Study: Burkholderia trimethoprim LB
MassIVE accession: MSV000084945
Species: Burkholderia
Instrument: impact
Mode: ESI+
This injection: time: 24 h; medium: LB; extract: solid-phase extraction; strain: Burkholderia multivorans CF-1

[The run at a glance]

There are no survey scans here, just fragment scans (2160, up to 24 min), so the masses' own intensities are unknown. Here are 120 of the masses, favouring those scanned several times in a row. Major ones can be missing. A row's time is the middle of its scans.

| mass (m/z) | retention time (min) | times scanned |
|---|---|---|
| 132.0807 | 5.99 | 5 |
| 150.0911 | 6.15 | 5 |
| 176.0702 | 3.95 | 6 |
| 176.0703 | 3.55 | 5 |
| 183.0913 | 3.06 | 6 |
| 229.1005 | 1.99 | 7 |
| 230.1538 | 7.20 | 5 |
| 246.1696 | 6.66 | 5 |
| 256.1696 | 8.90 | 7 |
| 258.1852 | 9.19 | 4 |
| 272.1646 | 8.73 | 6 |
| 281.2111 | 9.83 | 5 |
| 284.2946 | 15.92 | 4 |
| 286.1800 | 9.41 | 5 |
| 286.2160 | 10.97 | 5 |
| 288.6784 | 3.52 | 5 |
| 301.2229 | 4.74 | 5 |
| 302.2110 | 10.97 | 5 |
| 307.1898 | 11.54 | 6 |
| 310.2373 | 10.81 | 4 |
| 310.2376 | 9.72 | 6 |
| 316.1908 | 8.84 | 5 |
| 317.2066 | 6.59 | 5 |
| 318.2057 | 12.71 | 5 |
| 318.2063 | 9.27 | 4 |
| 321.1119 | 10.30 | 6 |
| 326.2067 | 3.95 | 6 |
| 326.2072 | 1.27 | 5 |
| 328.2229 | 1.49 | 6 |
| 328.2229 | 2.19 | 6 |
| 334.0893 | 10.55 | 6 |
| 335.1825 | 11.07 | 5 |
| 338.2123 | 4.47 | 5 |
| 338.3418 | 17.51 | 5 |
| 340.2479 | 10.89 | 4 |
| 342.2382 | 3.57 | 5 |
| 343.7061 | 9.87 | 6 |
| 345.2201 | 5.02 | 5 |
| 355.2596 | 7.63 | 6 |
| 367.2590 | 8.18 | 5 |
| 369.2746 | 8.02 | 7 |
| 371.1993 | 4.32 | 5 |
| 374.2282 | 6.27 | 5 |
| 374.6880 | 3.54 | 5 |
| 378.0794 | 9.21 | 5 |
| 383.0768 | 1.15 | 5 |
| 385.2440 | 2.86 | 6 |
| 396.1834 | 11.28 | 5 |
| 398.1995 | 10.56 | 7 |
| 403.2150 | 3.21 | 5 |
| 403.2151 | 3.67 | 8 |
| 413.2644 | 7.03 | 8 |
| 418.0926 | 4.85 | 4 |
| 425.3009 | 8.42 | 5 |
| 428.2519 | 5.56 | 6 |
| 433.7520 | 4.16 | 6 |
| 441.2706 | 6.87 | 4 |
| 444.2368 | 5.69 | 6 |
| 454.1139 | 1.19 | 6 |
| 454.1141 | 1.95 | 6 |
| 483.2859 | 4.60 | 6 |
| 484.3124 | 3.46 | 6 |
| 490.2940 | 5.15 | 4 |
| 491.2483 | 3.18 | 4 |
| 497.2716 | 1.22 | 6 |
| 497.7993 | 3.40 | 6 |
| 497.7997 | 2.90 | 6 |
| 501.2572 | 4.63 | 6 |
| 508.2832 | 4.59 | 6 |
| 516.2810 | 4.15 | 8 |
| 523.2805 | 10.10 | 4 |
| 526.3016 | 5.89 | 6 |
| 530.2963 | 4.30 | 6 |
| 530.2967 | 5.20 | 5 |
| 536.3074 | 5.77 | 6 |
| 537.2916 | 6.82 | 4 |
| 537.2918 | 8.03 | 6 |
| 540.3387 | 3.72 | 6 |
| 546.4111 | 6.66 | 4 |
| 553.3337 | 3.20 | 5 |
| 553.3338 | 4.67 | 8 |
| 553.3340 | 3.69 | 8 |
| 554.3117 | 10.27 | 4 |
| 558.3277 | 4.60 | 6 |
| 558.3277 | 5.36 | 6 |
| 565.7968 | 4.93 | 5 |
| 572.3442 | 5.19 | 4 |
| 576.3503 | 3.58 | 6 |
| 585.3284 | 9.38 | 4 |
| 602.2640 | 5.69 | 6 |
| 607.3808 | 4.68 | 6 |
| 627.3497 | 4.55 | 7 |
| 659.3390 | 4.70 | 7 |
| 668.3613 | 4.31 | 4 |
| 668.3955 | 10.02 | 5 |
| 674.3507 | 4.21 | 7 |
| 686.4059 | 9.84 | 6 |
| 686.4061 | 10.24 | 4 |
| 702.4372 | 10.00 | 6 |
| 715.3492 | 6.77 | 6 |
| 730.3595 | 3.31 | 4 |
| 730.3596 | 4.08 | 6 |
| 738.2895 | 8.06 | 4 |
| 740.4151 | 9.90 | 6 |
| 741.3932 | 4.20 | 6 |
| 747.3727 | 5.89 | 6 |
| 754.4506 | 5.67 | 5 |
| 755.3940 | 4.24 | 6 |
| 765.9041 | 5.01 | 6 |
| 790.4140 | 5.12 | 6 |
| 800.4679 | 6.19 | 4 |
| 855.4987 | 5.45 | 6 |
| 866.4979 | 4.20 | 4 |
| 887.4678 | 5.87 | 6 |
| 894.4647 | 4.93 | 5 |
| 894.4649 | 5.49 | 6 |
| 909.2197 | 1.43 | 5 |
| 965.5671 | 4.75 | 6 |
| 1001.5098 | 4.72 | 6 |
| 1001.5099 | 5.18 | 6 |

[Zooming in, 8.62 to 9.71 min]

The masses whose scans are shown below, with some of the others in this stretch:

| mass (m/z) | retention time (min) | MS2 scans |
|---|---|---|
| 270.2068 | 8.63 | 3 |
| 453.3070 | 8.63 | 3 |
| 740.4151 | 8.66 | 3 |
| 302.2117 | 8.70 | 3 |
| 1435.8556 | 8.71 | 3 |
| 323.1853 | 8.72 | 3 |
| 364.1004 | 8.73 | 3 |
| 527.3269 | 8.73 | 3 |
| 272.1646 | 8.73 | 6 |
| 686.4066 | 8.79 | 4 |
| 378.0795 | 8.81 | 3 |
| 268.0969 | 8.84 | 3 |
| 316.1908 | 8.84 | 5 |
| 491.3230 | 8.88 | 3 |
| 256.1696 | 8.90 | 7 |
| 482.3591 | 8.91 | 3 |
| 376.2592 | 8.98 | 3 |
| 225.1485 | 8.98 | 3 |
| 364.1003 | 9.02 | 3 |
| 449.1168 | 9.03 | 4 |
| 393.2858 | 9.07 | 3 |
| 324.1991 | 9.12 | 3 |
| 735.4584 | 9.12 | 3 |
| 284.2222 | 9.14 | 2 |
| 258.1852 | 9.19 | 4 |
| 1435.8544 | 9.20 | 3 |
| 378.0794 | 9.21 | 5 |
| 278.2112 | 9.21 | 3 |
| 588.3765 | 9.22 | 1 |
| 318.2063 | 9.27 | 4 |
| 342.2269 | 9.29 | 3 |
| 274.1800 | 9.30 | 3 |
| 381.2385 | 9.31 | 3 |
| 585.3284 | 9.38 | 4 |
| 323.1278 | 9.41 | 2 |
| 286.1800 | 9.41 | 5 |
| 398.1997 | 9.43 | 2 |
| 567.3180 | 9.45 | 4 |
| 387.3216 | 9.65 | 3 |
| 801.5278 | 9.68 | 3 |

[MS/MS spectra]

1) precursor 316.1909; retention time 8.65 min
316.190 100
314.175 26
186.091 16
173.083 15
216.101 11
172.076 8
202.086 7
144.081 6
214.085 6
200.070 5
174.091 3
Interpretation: Likely formula C19H25NO3 ([M+H]+, ion C19H26NO3+). Likely class: Quinolines and derivatives.

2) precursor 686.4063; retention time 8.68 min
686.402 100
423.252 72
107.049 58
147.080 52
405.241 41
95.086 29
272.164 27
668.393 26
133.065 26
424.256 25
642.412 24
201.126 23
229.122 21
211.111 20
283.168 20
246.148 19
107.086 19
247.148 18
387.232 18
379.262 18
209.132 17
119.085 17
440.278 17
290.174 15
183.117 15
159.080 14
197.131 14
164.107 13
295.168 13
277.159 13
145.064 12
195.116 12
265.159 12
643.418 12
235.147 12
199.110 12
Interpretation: By mass alone: 164.107 C10H14NO+, 119.085 C9H11+, 107.086 C8H11+, 107.049 C7H7O+, 95.086 C7H11+. Candidate ion formulas, none certain: C42H56NO7+, score 0.26.

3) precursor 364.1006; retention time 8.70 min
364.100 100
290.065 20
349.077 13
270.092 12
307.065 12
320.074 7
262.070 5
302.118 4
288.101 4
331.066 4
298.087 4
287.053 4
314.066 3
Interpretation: Assigned product ions: 320.074 C19H14NO2S+, 290.065 C18H12NOS+, 270.092 C19H12NO+. Tentative composition C21H18NO3S+.

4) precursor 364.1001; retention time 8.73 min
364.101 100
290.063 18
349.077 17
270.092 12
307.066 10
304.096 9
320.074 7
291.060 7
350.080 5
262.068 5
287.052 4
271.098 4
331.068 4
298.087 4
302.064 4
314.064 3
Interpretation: Tentative composition C21H18NO3S+.

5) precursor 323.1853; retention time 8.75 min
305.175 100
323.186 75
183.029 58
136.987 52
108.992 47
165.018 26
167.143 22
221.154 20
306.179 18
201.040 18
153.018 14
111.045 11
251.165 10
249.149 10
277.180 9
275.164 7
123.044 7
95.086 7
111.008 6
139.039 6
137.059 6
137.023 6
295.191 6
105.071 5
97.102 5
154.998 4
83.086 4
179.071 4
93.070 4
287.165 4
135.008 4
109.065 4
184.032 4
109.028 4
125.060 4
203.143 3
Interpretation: Likely formula C18H26O5 ([M+H]+, ion C18H27O5+).
Chance of each structure for C18H26O5 [M+H]+: CCCCCCCC=C(C)C(=O)c1cc(C(=O)CCO)oc1O (in silico): 0.11; other: 0.89

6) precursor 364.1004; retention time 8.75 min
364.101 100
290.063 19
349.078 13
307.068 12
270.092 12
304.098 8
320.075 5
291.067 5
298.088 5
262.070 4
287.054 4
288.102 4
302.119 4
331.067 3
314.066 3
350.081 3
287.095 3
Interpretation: Peaks explained: 304.098 C19H14NO3+, 290.063 C18H12NOS+, 270.092 C19H12NO+. Tentative composition C21H18NO3S+.

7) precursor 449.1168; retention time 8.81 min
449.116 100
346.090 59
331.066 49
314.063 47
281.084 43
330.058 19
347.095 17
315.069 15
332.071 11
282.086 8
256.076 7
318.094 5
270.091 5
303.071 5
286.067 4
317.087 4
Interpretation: Tentative composition C24H21N2O5S+.

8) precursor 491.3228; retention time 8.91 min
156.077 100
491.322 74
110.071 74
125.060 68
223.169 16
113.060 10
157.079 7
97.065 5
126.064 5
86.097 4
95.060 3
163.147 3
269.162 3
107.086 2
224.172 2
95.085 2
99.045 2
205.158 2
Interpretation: By mass alone: 156.077 C6H10N3O2+, 125.060 C7H9O2+, 113.060 C6H9O2+, 110.071 C5H8N3+, 97.065 C6H9O+. Often a marker: 110.071 (histidine immonium); isomers are possible. Candidate ion formulas, none certain: C26H43N4O5+, score 0.16.

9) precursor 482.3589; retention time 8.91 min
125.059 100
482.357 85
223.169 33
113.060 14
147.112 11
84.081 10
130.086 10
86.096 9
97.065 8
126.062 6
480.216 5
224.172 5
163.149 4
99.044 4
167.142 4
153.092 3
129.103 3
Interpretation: By mass alone: 147.112 C6H15N2O2+, 113.060 C6H9O2+, 97.065 C6H9O+, 86.096 C5H12N+, 84.081 C5H10N+. Candidate ion formulas, none certain: C26H48N3O5+, score 0.58. Top candidate: [M+H]+ of C26H47N3O5.

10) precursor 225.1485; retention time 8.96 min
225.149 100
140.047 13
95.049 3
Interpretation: Likely formula C13H20O3 ([M+H]+, ion C13H21O3+). Likely class: Pyrans.

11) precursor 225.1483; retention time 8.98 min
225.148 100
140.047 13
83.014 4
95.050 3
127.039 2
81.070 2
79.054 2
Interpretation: Likely formula C13H20O3 ([M+H]+, ion C13H21O3+). Likely class: Pyrans.
Chance of each structure for C13H20O3 [M+H]+: Violapyrone I, CCCCCCCc1cc(O)c(C)c(=O)o1: 0.13; Violapyrone B, Cc1c(O)cc(CCCCC(C)C)oc1=O: 0.08; other: 0.79

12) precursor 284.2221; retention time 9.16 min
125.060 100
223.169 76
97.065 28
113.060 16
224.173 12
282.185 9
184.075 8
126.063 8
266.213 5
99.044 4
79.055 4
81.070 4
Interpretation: Tentative composition C16H30NO3+.

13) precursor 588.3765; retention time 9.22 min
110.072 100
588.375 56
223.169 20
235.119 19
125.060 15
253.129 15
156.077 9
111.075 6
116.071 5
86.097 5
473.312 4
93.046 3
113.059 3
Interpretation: By mass alone: 125.060 C7H9O2+, 116.071 C5H10NO2+.

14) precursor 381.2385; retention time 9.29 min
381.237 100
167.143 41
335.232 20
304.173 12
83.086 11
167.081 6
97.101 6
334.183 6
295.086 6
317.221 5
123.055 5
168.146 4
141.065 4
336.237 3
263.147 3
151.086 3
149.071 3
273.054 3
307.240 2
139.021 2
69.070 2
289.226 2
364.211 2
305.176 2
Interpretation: Candidate ion formulas, none certain: C20H33N2O5+, score 0.89. Top candidate: [M+H]+ of C20H32N2O5. Assuming C20H33N2O5+: fragments: 335.232 C19H31N2O3+, 317.221 C19H29N2O2+, 167.143 C11H19O+, 167.081 C8H11N2O2+, 97.101 C7H13+, 83.086 C6H11+.

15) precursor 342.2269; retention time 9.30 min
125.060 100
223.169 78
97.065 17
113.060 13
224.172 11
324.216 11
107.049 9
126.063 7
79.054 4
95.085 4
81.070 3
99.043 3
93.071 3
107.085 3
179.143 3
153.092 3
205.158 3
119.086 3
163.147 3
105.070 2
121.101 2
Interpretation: Fragments: 223.169 C14H23O2+, 125.060 C7H9O2+, 97.065 C6H9O+. Composition C18H32NO5+; not identified further.

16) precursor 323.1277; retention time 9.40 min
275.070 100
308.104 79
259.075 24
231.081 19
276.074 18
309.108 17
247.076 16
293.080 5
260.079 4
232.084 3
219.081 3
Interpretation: Peaks explained: 275.070 C18H11O3+, 259.075 C18H11O2+. Likely formula C20H18O4 ([M+H]+, ion C20H19O4+). Likely class: Benzene and substituted derivatives.
Chance of each structure for C20H18O4 [M+H]+: 4''-Deoxyterphenyllin, COc1cc(-c2ccccc2)c(OC)c(O)c1-c1ccc(O)cc1: 0.05; 2,5-dimethoxy-3,6-diphenylbenzene-1,4-diol, COc1c(O)c(-c2ccccc2)c(OC)c(O)c1-c1ccccc1: 0.05; 4,6-dimethoxy-2,5-diphenylbenzene-1,3-diol, COc1c(O)c(-c2ccccc2)c(O)c(OC)c1-c1ccccc1: 0.05; 3-(4-hydroxyphenyl)-2,5-dimethoxy-6-phenylphenol, COc1cc(-c2ccc(O)cc2)c(OC)c(O)c1-c1ccccc1: 0.05; other: 0.80

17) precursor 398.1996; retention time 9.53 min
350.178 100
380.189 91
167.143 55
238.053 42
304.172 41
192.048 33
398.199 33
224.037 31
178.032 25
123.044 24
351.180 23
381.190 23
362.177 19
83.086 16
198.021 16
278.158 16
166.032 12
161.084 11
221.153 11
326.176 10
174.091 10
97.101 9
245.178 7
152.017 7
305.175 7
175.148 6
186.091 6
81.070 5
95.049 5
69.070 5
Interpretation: Fragment formulas: 380.189 C20H30NO4S+, 350.178 C19H28NO3S+, 167.143 C11H19O+. Composition C20H32NO5S+; not identified further.

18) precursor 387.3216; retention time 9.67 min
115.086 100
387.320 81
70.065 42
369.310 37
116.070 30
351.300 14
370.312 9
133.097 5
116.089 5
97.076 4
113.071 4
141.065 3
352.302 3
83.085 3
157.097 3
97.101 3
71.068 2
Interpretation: Fragment formulas: 115.086 C5H11N2O+, 70.065 C4H8N+. Composition C21H43N2O4+; not identified further. Likely class: Carboxylic acids and derivatives.

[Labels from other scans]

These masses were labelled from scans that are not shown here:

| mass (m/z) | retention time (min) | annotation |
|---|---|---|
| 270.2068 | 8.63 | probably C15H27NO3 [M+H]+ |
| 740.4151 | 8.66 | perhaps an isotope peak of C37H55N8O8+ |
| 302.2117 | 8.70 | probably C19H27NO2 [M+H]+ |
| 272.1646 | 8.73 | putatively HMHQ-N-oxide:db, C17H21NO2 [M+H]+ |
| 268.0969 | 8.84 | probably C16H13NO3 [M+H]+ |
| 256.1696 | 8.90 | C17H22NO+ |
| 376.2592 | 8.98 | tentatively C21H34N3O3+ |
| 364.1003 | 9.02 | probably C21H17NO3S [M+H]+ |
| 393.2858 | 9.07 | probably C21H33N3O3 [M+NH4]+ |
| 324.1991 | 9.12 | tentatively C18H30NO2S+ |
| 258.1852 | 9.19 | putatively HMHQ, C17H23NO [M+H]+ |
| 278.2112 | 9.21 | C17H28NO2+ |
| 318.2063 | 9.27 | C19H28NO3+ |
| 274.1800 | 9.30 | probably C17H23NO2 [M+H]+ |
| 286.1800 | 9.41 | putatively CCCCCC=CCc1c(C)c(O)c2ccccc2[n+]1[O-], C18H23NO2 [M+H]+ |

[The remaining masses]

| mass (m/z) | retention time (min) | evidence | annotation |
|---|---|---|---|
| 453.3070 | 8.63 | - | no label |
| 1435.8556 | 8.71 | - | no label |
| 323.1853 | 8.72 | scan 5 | probably C18H26O5 [M+H]+ |
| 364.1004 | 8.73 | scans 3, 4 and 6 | tentatively C21H18NO3S+ |
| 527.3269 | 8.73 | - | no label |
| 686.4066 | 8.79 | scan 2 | no label |
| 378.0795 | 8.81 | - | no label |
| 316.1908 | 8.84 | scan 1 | probably C19H25NO3 [M+H]+ |
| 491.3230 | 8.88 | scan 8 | no label |
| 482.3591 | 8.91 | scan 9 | no label |
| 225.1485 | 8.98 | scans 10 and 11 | probably C13H20O3 [M+H]+ |
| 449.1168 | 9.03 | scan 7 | tentatively C24H21N2O5S+ |
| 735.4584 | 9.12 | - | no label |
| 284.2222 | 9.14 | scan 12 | tentatively C16H30NO3+ |
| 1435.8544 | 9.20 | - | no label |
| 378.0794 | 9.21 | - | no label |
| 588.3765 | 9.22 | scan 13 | no label |
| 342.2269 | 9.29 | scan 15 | C18H32NO5+ |
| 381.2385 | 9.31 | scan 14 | no label |
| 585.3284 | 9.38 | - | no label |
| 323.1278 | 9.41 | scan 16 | probably C20H18O4 [M+H]+ |
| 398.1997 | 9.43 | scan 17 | C20H32NO5S+ |
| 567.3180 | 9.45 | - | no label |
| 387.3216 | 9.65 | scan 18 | C21H43N2O4+ |
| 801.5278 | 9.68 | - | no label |